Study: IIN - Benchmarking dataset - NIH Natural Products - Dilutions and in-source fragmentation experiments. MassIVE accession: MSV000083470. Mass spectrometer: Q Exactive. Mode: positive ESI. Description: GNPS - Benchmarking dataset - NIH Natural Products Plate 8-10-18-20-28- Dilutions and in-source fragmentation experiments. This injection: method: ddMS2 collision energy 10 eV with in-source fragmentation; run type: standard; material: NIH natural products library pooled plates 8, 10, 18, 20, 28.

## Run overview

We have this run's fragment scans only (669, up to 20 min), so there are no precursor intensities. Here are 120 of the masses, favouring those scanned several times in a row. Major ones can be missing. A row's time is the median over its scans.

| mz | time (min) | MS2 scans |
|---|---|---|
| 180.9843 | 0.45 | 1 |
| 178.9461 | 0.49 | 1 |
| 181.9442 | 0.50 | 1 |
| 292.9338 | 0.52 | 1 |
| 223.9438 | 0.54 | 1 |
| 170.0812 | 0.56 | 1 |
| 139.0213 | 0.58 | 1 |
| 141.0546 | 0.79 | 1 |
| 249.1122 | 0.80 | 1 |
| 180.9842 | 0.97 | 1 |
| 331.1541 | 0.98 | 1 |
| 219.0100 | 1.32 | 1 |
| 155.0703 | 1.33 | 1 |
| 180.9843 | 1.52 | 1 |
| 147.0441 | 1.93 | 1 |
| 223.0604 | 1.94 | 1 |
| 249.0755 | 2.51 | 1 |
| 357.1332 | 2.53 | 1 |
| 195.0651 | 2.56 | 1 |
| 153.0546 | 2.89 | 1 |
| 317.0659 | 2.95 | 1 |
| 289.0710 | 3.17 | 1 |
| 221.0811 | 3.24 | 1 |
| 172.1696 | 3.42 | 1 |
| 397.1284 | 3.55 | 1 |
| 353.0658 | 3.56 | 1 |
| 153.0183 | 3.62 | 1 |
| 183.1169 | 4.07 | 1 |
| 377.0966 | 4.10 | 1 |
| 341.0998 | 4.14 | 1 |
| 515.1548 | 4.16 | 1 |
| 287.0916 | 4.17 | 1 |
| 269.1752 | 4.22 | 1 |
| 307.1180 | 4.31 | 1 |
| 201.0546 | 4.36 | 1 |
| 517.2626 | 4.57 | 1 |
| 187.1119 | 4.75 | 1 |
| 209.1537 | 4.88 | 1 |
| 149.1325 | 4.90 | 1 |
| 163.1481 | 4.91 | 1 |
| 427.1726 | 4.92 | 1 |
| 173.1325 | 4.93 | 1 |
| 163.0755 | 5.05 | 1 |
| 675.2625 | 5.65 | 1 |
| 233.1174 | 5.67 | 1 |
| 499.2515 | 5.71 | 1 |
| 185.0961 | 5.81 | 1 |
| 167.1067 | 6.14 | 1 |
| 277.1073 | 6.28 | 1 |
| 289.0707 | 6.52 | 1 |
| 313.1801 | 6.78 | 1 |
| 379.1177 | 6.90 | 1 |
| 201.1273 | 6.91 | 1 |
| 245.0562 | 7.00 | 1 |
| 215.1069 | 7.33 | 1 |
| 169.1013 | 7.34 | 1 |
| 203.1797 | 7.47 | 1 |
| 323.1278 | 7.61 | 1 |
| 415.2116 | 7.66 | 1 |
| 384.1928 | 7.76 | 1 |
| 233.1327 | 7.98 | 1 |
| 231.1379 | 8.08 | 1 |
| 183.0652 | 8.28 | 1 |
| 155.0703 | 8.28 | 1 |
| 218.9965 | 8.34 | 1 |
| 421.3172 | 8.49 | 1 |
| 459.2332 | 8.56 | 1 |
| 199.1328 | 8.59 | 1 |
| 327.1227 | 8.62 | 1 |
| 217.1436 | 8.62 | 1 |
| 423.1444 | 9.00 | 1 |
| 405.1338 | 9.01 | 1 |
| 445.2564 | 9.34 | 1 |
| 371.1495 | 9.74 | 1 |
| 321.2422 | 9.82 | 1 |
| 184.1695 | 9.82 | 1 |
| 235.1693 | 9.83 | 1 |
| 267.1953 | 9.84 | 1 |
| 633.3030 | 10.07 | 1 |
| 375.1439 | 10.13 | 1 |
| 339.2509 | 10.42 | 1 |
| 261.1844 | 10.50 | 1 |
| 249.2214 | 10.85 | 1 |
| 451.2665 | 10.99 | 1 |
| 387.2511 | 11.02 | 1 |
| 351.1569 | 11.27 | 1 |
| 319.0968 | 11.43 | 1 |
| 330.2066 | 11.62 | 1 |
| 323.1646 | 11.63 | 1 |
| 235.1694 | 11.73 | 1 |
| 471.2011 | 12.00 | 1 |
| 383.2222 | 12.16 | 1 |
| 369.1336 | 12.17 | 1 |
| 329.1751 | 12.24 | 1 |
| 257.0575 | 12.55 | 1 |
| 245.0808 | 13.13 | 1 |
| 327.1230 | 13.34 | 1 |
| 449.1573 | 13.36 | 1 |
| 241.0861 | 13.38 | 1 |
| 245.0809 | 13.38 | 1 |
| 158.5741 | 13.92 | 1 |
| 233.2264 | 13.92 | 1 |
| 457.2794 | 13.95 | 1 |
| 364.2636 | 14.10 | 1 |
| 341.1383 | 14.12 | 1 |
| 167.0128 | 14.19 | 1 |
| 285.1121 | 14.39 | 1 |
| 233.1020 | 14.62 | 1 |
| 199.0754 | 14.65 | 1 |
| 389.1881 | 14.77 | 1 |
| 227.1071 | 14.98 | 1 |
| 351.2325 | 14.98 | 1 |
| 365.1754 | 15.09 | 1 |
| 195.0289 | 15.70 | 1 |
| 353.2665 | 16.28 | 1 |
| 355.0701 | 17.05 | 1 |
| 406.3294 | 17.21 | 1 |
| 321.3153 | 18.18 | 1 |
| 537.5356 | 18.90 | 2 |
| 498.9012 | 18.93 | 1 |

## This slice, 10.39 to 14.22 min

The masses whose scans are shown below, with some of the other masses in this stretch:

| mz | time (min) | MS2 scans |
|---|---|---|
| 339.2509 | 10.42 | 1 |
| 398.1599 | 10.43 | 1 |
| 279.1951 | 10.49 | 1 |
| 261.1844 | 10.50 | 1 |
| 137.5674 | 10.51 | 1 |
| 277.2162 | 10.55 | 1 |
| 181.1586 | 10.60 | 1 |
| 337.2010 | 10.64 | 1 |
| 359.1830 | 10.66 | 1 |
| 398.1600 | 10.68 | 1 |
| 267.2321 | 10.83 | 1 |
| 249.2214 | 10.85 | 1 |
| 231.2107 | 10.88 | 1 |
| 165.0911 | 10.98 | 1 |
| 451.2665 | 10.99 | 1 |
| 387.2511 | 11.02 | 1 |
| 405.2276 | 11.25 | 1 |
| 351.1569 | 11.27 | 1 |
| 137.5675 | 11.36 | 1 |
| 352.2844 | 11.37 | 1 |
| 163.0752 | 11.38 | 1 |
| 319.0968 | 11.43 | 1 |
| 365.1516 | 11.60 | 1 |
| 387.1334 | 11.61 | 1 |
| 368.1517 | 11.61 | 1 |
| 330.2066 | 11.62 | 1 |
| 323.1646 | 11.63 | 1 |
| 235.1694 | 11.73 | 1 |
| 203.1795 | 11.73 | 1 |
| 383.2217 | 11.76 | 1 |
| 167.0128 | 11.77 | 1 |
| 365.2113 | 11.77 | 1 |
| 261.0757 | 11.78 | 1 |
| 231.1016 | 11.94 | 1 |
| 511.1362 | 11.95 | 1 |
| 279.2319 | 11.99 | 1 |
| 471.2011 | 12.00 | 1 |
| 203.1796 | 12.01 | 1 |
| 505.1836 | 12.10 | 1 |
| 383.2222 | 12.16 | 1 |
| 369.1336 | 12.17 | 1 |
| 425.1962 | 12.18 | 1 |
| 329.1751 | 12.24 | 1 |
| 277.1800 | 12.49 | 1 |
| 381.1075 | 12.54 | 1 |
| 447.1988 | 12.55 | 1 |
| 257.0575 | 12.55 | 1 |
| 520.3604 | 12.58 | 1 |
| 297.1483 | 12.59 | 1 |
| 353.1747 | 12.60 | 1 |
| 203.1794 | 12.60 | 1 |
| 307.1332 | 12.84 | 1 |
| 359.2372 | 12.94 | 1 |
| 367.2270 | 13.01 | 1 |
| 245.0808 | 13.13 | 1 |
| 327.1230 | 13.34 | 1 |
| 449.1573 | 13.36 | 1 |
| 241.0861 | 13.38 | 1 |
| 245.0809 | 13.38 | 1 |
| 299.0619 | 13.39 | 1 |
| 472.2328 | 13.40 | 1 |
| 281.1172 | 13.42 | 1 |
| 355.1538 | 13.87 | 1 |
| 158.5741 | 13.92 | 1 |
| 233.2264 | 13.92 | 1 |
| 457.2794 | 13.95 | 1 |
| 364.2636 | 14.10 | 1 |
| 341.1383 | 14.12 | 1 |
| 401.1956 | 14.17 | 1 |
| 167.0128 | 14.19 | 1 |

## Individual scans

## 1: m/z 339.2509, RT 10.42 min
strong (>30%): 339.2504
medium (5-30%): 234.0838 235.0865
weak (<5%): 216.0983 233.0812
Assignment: Ion formula probably C18H36NaO4+.

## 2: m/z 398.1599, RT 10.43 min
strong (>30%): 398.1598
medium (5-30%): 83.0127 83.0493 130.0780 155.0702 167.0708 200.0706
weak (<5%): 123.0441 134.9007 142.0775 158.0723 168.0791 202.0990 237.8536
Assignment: C22H24NO6+ fits the precursor's mass; [M+H]+ of C22H23NO6. Structure not assigned.
Annotated peaks: 398.1598 = precursor; 202.0990 = C13H14O2+•; 200.0706 = C12H10NO2+ (loss of C10H14O4); 167.0708 = C9H11O3+; 158.0723 = C11H10O+•; 155.0702 = C8H11O3+; 142.0775 = C11H10+•; 130.0780 = C10H10+•; 123.0441 = C7H7O2+; 83.0493 = C5H7O+; 83.0127 = C4H3O2+

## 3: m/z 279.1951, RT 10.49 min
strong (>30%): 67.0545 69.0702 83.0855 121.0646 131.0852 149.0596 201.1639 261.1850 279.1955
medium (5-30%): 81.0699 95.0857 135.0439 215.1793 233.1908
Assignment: Ion formula probably C17H27O3+.
Annotated peaks: 279.1955 = precursor; 261.1850 = C17H25O2+ (loss of H2O); 233.1908 = C16H25O+ (loss of CH2O2); 215.1793 = C16H23+ (loss of CH2O2 + H2O); 201.1639 = C15H21+ (loss of C2H6O3); 149.0596 = C9H9O2+ (loss of C8H18O); 135.0439 = C8H7O2+ (loss of C9H20O); 131.0852 = C10H11+ (loss of C7H16O3); 121.0646 = C8H9O+ (loss of C9H18O2); 95.0857 = C7H11+ (loss of C10H16O3); 83.0855 = C6H11+ (loss of C11H16O3); 81.0699 = C6H9+ (loss of C11H18O3); 69.0702 = C5H9+; 67.0545 = C5H7+

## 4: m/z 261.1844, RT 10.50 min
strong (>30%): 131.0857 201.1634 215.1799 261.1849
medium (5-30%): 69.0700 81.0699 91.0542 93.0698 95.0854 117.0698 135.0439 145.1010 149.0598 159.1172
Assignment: The ion is C17H25O2+.
Annotated peaks: 261.1849 = precursor; 215.1799 = C16H23+ (loss of CH2O2); 201.1634 = C15H21+ (loss of C2H4O2); 159.1172 = C12H15+ (loss of C5H10O2); 149.0598 = C9H9O2+ (loss of C8H16); 145.1010 = C11H13+ (loss of C6H12O2); 135.0439 = C8H7O2+ (loss of C9H18); 131.0857 = C10H11+ (loss of C7H14O2); 117.0698 = C9H9+ (loss of C8H16O2); 95.0854 = C7H11+ (loss of C10H14O2); 93.0698 = C7H9+ (loss of C10H16O2); 91.0542 = C7H7+ (loss of C10H18O2); 81.0699 = C6H9+ (loss of C11H16O2); 69.0700 = C5H9+ (loss of C12H16O2)

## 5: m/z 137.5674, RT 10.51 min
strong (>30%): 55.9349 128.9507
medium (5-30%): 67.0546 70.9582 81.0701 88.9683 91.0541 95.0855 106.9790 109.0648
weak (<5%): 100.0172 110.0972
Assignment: No annotation.

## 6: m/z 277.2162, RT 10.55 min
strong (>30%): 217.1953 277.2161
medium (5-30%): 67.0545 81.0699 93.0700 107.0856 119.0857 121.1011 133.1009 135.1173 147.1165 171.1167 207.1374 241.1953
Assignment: The ion is C18H29O2+.
Annotated peaks: 277.2161 = precursor; 241.1953 = C18H25+ (loss of 2 H2O); 217.1953 = C16H25+ (loss of C2H4O2); 207.1374 = C13H19O2+ (loss of C5H10); 147.1165 = C11H15+ (loss of C7H14O2); 135.1173 = C10H15+ (loss of C8H14O2); 133.1009 = C10H13+ (loss of C8H16O2); 121.1011 = C9H13+ (loss of C9H16O2); 119.0857 = C9H11+ (loss of C9H18O2); 107.0856 = C8H11+ (loss of C10H18O2); 93.0700 = C7H9+ (loss of C11H20O2); 81.0699 = C6H9+ (loss of C12H20O2); 67.0545 = C5H7+

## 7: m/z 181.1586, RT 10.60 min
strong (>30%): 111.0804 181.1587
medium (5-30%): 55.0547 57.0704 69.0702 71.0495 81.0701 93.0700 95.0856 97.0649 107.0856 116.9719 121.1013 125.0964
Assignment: The ion is C12H21O+.
Annotated peaks: 181.1587 = precursor; 125.0964 = C8H13O+ (loss of C4H8); 121.1013 = C9H13+ (loss of C3H8O); 111.0804 = C7H11O+ (loss of C5H10); 107.0856 = C8H11+ (loss of C4H10O); 97.0649 = C6H9O+ (loss of C6H12); 95.0856 = C7H11+ (loss of C5H10O); 93.0700 = C7H9+ (loss of C5H12O); 81.0701 = C6H9+ (loss of C6H12O); 71.0495 = C4H7O+ (loss of C8H14); 69.0702 = C5H9+ (loss of C7H12O); 57.0704 = C4H9+ (loss of C8H12O); 55.0547 = C4H7+ (loss of C8H14O)

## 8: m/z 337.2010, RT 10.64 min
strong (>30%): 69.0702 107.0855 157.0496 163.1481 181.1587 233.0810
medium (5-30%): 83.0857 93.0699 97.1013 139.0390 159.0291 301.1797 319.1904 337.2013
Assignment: The ion is C19H29O5+.
Annotated peaks: 337.2013 = precursor; 319.1904 = C19H27O4+ (loss of H2O); 301.1797 = C19H25O3+ (loss of 2 H2O); 181.1587 = C12H21O+ (loss of C7H8O4); 163.1481 = C12H19+ (loss of C7H10O5); 159.0291 = C6H7O5+ (loss of C13H22); 157.0496 = C7H9O4+ (loss of C12H20O); 139.0390 = C7H7O3+ (loss of C12H22O2); 107.0855 = C8H11+; 97.1013 = C7H13+; 93.0699 = C7H9+; 83.0857 = C6H11+; 69.0702 = C5H9+

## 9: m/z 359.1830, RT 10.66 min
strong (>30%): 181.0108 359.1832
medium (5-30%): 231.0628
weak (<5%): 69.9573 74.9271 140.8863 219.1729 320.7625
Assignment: The ion is C19H28NaO5+. Another ion of the same compound would help confirm this.
Annotated peaks: 359.1832 = precursor; 231.0628 = C11H12NaO4+ (loss of C8H16O); 219.1729 = C13H24NaO+ (loss of C6H4O4); 181.0108 = C6H6NaO5+ (loss of C13H22)

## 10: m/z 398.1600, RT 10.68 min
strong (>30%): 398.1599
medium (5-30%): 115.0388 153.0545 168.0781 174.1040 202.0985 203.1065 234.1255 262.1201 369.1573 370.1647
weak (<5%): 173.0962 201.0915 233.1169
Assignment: [M+H]+, C22H23NO6, COc1oc(C2CC(=CC(C)=Cc3ccc([N+](=O)[O-])cc3)CO2)c(C)c(=O)c1C, 2-methoxy-3,5-dimethyl-6-[(4Z)-4-[(E)-2-methyl-3-(4-nitrophenyl)prop-2-enylidene]oxolan-2-yl]pyran-4-one [level 2].
Annotated peaks: 398.1599 = precursor; 370.1647 = C21H24NO5+ (loss of CO); 369.1573 = C21H23NO5+•; 262.1201 = C15H18O4+•; 234.1255 = C14H18O3+•; 233.1169 = C14H17O3+ (loss of C8H7NO3); 203.1065 = C13H15O2+ (loss of C9H9NO4); 202.0985 = C13H14O2+•; 201.0915 = C13H13O2+ (loss of C9H11NO4); 174.1040 = C12H14O+•; 173.0962 = C12H13O+; 168.0781 = C9H12O3+•; 153.0545 = C8H9O3+; 115.0388 = C5H7O3+

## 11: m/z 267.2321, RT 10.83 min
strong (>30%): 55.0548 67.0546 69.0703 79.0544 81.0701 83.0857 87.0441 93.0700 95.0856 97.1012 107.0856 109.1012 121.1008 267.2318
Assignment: The ion is C17H31O2+.
Annotated peaks: 267.2318 = precursor; 121.1008 = C9H13+ (loss of C8H18O2); 109.1012 = C8H13+ (loss of C9H18O2); 107.0856 = C8H11+ (loss of C9H20O2); 97.1012 = C7H13+ (loss of C10H18O2); 95.0856 = C7H11+ (loss of C10H20O2); 93.0700 = C7H9+ (loss of C10H22O2); 87.0441 = C4H7O2+ (loss of C13H24); 83.0857 = C6H11+ (loss of C11H20O2); 81.0701 = C6H9+ (loss of C11H22O2); 79.0544 = C6H7+ (loss of C11H24O2); 69.0703 = C5H9+ (loss of C12H22O2); 67.0546 = C5H7+; 55.0548 = C4H7+

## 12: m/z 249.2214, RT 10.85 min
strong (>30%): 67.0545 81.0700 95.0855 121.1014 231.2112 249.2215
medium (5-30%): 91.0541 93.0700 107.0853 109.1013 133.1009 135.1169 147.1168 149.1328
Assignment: The ion is C17H29O+.
Annotated peaks: 249.2215 = precursor; 231.2112 = C17H27+ (loss of H2O); 149.1328 = C11H17+ (loss of C6H12O); 147.1168 = C11H15+ (loss of C6H14O); 135.1169 = C10H15+ (loss of C7H14O); 133.1009 = C10H13+ (loss of C7H16O); 121.1014 = C9H13+ (loss of C8H16O); 109.1013 = C8H13+ (loss of C9H16O); 107.0853 = C8H11+ (loss of C9H18O); 95.0855 = C7H11+ (loss of C10H18O); 93.0700 = C7H9+ (loss of C10H20O); 91.0541 = C7H7+ (loss of C10H22O); 81.0700 = C6H9+ (loss of C11H20O); 67.0545 = C5H7+ (loss of C12H22O)

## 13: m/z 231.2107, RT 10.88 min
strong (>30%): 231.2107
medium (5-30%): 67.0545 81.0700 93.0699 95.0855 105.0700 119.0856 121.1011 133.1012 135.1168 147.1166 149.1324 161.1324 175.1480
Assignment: The ion is C17H27+.
Annotated peaks: 231.2107 = precursor; 175.1480 = C13H19+ (loss of C4H8); 161.1324 = C12H17+ (loss of C5H10); 149.1324 = C11H17+ (loss of C6H10); 147.1166 = C11H15+ (loss of C6H12); 135.1168 = C10H15+ (loss of C7H12); 133.1012 = C10H13+ (loss of C7H14); 121.1011 = C9H13+ (loss of C8H14); 119.0856 = C9H11+ (loss of C8H16); 105.0700 = C8H9+ (loss of C9H18); 95.0855 = C7H11+ (loss of C10H16); 93.0699 = C7H9+ (loss of C10H18); 81.0700 = C6H9+ (loss of C11H18); 67.0545 = C5H7+ (loss of C12H20)

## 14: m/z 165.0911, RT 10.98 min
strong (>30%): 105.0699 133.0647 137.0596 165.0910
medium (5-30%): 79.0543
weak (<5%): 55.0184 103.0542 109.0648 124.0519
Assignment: The ion is C10H13O2+.
Annotated peaks: 165.0910 = precursor; 137.0596 = C8H9O2+ (loss of C2H4); 133.0647 = C9H9O+ (loss of CH4O); 109.0648 = C7H9O+ (loss of C3H4O); 105.0699 = C8H9+ (loss of C2H4O2); 103.0542 = C8H7+ (loss of C2H6O2); 79.0543 = C6H7+ (loss of C4H6O2)

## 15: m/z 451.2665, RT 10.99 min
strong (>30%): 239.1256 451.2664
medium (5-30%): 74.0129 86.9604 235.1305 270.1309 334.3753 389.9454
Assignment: Ion formula probably C23H40NaO7+.
Annotated peaks: 451.2664 = precursor; 239.1256 = C11H20NaO4+; 235.1305 = C12H20NaO3+
Structure candidates for C23H40O7 [M+Na]+, most likely first: 11% CCOC(=O)C(C)C1CCC(CC(C)OC(=O)C(C)C2CCC(CC(O)CC)O2)O1 (in silico); 89% none of these

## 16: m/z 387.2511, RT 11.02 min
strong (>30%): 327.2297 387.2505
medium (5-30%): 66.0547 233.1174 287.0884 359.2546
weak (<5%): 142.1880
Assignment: C22H36NaO4+; most likely C22H36O4 as [M+Na]+. No structure assigned.
Annotated peaks: 387.2505 = precursor; 359.2546 = C21H36NaO3+ (loss of CO); 327.2297 = C20H32NaO2+ (loss of C2H4O2); 233.1174 = C14H17O3+

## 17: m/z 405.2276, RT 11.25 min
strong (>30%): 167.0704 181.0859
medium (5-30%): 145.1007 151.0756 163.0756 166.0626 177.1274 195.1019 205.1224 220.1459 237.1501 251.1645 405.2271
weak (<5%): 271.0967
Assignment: C23H33O6+; most likely C23H32O6 as [M+H]+. No structure assigned. Class: Dibenzylbutane lignans.
Annotated peaks: 405.2271 = precursor; 251.1645 = C15H23O3+ (loss of C8H10O3); 205.1224 = C13H17O2+; 195.1019 = C11H15O3+; 181.0859 = C10H13O3+; 177.1274 = C12H17O+; 167.0704 = C9H11O3+; 163.0756 = C10H11O2+; 151.0756 = C9H11O2+; 145.1007 = C11H13+
Structure candidates for C23H32O6 [M+H]+, most likely first: 15% COc1cc(CC(C)C(C)Cc2cc(OC)c(OC)c(OC)c2)cc(O)c1OC (in silico); 6% COc1cc(CC(C)C(C)Cc2cc(OC)c(OC)c(OC)c2)cc(OC)c1O (in silico); 79% none of these

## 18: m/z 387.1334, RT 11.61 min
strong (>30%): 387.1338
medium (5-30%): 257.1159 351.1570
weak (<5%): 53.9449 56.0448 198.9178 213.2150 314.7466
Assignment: Losses from the precursor: HCl to 351.1570.

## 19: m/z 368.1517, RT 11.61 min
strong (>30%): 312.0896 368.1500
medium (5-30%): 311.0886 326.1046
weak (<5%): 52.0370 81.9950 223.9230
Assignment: Candidate ion formulas, none certain: C18H26NO5S+, score 0.10. Losses from the precursor: C3H6 to 326.1046, C4H8 to 312.0896.

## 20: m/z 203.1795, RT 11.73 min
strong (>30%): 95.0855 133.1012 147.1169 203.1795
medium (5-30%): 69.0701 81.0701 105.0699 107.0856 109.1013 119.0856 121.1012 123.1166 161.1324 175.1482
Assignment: The ion is C15H23+.
Annotated peaks: 203.1795 = precursor; 175.1482 = C13H19+ (loss of C2H4); 161.1324 = C12H17+ (loss of C3H6); 147.1169 = C11H15+ (loss of C4H8); 133.1012 = C10H13+ (loss of C5H10); 123.1166 = C9H15+ (loss of C6H8); 121.1012 = C9H13+ (loss of C6H10); 119.0856 = C9H11+ (loss of C6H12); 109.1013 = C8H13+ (loss of C7H10); 107.0856 = C8H11+ (loss of C7H12); 105.0699 = C8H9+ (loss of C7H14); 95.0855 = C7H11+ (loss of C8H12); 81.0701 = C6H9+ (loss of C9H14); 69.0701 = C5H9+ (loss of C10H14)

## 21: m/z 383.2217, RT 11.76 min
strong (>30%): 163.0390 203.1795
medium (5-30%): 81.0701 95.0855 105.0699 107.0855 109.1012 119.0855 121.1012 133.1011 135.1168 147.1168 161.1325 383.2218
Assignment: Neutral formula C24H30O4 ([M+H]+); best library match 7-[(6-hydroxy-5,5,8a-trimethyl-2-methylidene-3,4,4a,6,7,8-hexahydro-1H-naphthalen-1-yl)methoxy]chromen-2-one, SMILES C=C1CCC2C(C)(C)C(O)CCC2(C)C1COc1ccc2ccc(=O)oc2c1. (Phenylpropanoids and polyketides > Coumarins and derivatives).
Annotated peaks: 383.2218 = precursor; 203.1795 = C15H23+ (loss of C9H8O4); 163.0390 = C9H7O3+; 161.1325 = C12H17+; 147.1168 = C11H15+; 135.1168 = C10H15+; 133.1011 = C10H13+; 121.1012 = C9H13+; 119.0855 = C9H11+; 109.1012 = C8H13+; 107.0855 = C8H11+; 105.0699 = C8H9+; 95.0855 = C7H11+; 81.0701 = C6H9+

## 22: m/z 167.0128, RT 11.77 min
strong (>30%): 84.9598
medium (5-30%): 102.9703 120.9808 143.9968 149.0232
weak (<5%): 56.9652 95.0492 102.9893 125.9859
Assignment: Likely inorganic or metal-containing ion.

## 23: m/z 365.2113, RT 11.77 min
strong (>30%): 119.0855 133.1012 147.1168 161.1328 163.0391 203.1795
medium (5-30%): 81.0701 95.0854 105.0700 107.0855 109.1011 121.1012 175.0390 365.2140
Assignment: Appears at about the same time as scan 21, and together they fit one molecule, C24H30O4, as [M+H]+ there and [M+H-H2O]+ here. That would make the ion C24H29O3+.
Annotated peaks: 365.2140 = precursor; 203.1795 = C15H23+ (loss of C9H6O3); 175.0390 = C10H7O3+ (loss of C14H22); 163.0391 = C9H7O3+; 161.1328 = C12H17+; 147.1168 = C11H15+; 133.1012 = C10H13+; 121.1012 = C9H13+; 119.0855 = C9H11+; 109.1011 = C8H13+; 107.0855 = C8H11+; 105.0700 = C8H9+; 95.0854 = C7H11+; 81.0701 = C6H9+

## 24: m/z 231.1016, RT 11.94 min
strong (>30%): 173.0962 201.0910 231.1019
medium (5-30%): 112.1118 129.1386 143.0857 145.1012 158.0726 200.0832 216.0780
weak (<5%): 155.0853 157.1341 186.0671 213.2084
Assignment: The ion is C14H15O3+.
Annotated peaks: 231.1019 = precursor; 216.0780 = C13H12O3+•; 201.0910 = C13H13O2+ (loss of CH2O); 200.0832 = C13H12O2+•; 173.0962 = C12H13O+ (loss of C2H2O2); 158.0726 = C11H10O+•; 155.0853 = C12H11+ (loss of C2H4O3); 145.1012 = C11H13+ (loss of C3H2O3); 143.0857 = C11H11+ (loss of C3H4O3)

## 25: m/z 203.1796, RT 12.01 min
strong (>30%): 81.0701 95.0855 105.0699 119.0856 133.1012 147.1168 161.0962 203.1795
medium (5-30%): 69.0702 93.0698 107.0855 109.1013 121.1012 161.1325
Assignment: The ion is C15H23+.
Annotated peaks: 203.1795 = precursor; 161.1325 = C12H17+ (loss of C3H6); 147.1168 = C11H15+ (loss of C4H8); 133.1012 = C10H13+ (loss of C5H10); 121.1012 = C9H13+ (loss of C6H10); 119.0856 = C9H11+ (loss of C6H12); 109.1013 = C8H13+ (loss of C7H10); 107.0855 = C8H11+ (loss of C7H12); 105.0699 = C8H9+ (loss of C7H14); 95.0855 = C7H11+ (loss of C8H12); 93.0698 = C7H9+ (loss of C8H14); 81.0701 = C6H9+ (loss of C9H14); 69.0702 = C5H9+ (loss of C10H14)

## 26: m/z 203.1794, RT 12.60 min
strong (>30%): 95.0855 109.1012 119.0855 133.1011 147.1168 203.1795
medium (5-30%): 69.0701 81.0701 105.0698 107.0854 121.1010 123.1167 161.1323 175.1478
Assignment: The ion is C15H23+.
Annotated peaks: 203.1795 = precursor; 175.1478 = C13H19+ (loss of C2H4); 161.1323 = C12H17+ (loss of C3H6); 147.1168 = C11H15+ (loss of C4H8); 133.1011 = C10H13+ (loss of C5H10); 123.1167 = C9H15+ (loss of C6H8); 121.1010 = C9H13+ (loss of C6H10); 119.0855 = C9H11+ (loss of C6H12); 109.1012 = C8H13+ (loss of C7H10); 107.0854 = C8H11+ (loss of C7H12); 105.0698 = C8H9+ (loss of C7H14); 95.0855 = C7H11+ (loss of C8H12); 81.0701 = C6H9+ (loss of C9H14); 69.0701 = C5H9+ (loss of C10H14)

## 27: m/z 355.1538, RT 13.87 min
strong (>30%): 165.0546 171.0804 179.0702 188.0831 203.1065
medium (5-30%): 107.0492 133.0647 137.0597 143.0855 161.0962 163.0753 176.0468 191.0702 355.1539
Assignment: C21H22O5, [M+H]+, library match (level 2). SMILES CC=Cc1cc(OC)c2c(c1)C(C)C(c1cc(OC)c3c(c1)OCO3)O2.
Annotated peaks: 355.1539 = precursor; 203.1065 = C13H15O2+ (loss of C8H8O3); 191.0702 = C11H11O3+ (loss of C10H12O2); 188.0831 = C12H12O2+•; 179.0702 = C10H11O3+ (loss of C11H12O2); 176.0468 = C10H8O3+•; 171.0804 = C12H11O+ (loss of C9H12O4); 165.0546 = C9H9O3+ (loss of C12H14O2); 163.0753 = C10H11O2+ (loss of C11H12O3); 161.0962 = C11H13O+ (loss of C10H10O4); 143.0855 = C11H11+; 137.0597 = C8H9O2+; 133.0647 = C9H9O+; 107.0492 = C7H7O+

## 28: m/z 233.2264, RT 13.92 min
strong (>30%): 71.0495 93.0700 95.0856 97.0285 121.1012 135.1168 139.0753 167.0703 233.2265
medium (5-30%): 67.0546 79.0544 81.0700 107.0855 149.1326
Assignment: The ion is C17H29+.
Annotated peaks: 233.2265 = precursor; 149.1326 = C11H17+ (loss of C6H12); 135.1168 = C10H15+ (loss of C7H14); 121.1012 = C9H13+ (loss of C8H16); 107.0855 = C8H11+ (loss of C9H18); 95.0856 = C7H11+ (loss of C10H18); 93.0700 = C7H9+ (loss of C10H20); 81.0700 = C6H9+ (loss of C11H20); 79.0544 = C6H7+ (loss of C11H22); 67.0546 = C5H7+ (loss of C12H22)

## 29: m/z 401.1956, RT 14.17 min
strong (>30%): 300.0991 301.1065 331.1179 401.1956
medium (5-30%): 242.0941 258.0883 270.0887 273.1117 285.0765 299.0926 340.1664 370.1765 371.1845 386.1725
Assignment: Level 2: Schisandrin B | C23H28O6 | [M+H]+ | COc1cc2c(c(OC)c1OC)-c1c(cc3c(c1OC)OCO3)CC(C)C(C)C2. (Phenylpropanoids and polyketides > Tannins).
Annotated peaks: 401.1956 = precursor; 386.1725 = C22H26O6+•; 371.1845 = C22H27O5+ (loss of CH2O); 370.1765 = C22H26O5+•; 331.1179 = C18H19O6+ (loss of C5H10); 301.1065 = C17H17O5+ (loss of C6H12O); 300.0991 = C17H16O5+•; 299.0926 = C17H15O5+ (loss of C6H14O); 285.0765 = C16H13O5+ (loss of C7H16O); 273.1117 = C16H17O4+ (loss of C7H12O2); 270.0887 = C16H14O4+•; 242.0941 = C15H14O3+•

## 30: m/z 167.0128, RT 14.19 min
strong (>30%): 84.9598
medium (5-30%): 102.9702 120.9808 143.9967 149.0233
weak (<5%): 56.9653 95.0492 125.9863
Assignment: Reads as calcium adduct ion (CaC5H7N2O2+).

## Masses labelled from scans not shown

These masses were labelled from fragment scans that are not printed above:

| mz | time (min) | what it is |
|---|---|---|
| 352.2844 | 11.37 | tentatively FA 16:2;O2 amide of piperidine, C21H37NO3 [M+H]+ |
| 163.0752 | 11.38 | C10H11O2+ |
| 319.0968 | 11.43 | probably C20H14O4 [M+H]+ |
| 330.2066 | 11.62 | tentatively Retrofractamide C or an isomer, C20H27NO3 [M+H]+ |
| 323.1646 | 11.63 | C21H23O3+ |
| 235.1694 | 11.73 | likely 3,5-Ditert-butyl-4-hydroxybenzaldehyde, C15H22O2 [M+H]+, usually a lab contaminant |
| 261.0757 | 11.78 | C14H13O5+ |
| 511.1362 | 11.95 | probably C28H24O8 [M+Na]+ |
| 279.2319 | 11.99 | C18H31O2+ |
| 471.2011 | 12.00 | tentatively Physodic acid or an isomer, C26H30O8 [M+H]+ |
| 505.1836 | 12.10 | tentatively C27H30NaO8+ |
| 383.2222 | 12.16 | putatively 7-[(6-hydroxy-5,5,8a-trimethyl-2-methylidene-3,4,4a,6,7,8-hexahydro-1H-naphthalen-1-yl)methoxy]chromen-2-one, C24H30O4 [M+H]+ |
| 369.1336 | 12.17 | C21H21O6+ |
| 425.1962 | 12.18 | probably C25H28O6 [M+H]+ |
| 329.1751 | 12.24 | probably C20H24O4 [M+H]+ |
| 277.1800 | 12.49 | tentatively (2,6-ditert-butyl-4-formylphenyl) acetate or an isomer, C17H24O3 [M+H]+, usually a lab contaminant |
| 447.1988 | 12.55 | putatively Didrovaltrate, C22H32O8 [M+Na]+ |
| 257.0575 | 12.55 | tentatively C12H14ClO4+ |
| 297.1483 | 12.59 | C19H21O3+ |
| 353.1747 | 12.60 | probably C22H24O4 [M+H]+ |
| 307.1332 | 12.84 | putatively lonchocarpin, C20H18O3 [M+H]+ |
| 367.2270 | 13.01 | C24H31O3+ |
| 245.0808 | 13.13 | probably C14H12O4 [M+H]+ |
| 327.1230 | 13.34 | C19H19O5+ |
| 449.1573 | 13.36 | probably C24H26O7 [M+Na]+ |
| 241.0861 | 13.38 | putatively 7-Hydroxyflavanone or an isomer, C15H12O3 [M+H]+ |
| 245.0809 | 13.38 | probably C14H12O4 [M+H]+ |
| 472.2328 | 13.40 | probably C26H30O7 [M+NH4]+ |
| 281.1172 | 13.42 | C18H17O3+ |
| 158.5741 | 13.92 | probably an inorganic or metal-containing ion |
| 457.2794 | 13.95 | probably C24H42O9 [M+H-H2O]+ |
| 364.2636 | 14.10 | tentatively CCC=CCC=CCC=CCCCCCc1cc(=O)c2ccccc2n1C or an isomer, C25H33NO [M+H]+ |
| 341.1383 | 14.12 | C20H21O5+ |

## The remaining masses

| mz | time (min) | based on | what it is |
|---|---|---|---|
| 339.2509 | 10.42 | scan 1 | tentatively C18H36NaO4+ |
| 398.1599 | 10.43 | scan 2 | probably C22H23NO6 [M+H]+ |
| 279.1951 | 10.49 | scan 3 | tentatively C17H27O3+ |
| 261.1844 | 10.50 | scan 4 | C17H25O2+ |
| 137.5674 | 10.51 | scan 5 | no label |
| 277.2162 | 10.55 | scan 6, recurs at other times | C18H29O2+ (perhaps background, or a peak's tail) |
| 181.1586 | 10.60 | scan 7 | C12H21O+ |
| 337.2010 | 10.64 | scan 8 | C19H29O5+ |
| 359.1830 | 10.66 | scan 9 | probably C19H28NaO5+ |
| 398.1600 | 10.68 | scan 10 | putatively 2-methoxy-3,5-dimethyl-6-[(4Z)-4-[(E)-2-methyl-3-(4-nitrophenyl)prop-2-enylidene]oxolan-2-yl]pyran-4-one, C22H23NO6 [M+H]+ |
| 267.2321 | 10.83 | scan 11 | C17H31O2+ |
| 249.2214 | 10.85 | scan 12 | C17H29O+ |
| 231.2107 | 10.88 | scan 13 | C17H27+ |
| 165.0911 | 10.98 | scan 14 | C10H13O2+ |
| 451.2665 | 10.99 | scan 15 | tentatively C23H40NaO7+ |
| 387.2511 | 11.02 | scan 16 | probably C22H36O4 [M+Na]+ |
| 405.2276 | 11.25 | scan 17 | probably C23H32O6 [M+H]+ |
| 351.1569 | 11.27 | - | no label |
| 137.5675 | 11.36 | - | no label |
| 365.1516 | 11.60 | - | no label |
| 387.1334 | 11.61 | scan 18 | no label |
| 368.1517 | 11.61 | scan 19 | no label |
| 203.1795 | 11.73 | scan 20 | C15H23+ |
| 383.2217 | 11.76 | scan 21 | putatively 7-[(6-hydroxy-5,5,8a-trimethyl-2-methylidene-3,4,4a,6,7,8-hexahydro-1H-naphthalen-1-yl)methoxy]chromen-2-one, C24H30O4 [M+H]+ |
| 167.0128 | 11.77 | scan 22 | probably an inorganic or metal-containing ion |
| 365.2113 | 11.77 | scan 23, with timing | probably [M+H-H2O]+ of the molecule that gives 383.2217 (C24H30O4) |
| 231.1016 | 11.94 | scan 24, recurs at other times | C14H15O3+ (perhaps background, or a peak's tail) |
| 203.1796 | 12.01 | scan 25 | C15H23+ |
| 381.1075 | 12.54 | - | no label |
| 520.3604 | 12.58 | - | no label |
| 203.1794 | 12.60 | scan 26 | C15H23+ |
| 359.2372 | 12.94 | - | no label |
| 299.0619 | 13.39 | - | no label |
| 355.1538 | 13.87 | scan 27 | putatively CC=Cc1cc(OC)c2c(c1)C(C)C(c1cc(OC)c3c(c1)OCO3)O2, C21H22O5 [M+H]+ |
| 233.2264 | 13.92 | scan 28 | C17H29+ |
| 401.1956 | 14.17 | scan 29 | putatively Schisandrin B, C23H28O6 [M+H]+ |
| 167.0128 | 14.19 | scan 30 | probably a calcium adduct ion |

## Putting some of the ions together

- At 11.76 min, 2 masses probably come from one molecule, putatively 7-[(6-hydroxy-5,5,8a-trimethyl-2-methylidene-3,4,4a,6,7,8-hexahydro-1H-naphthalen-1-yl)methoxy]chromen-2-one (C24H30O4): 383.2217 [M+H]+ and 365.2113 [M+H-H2O]+.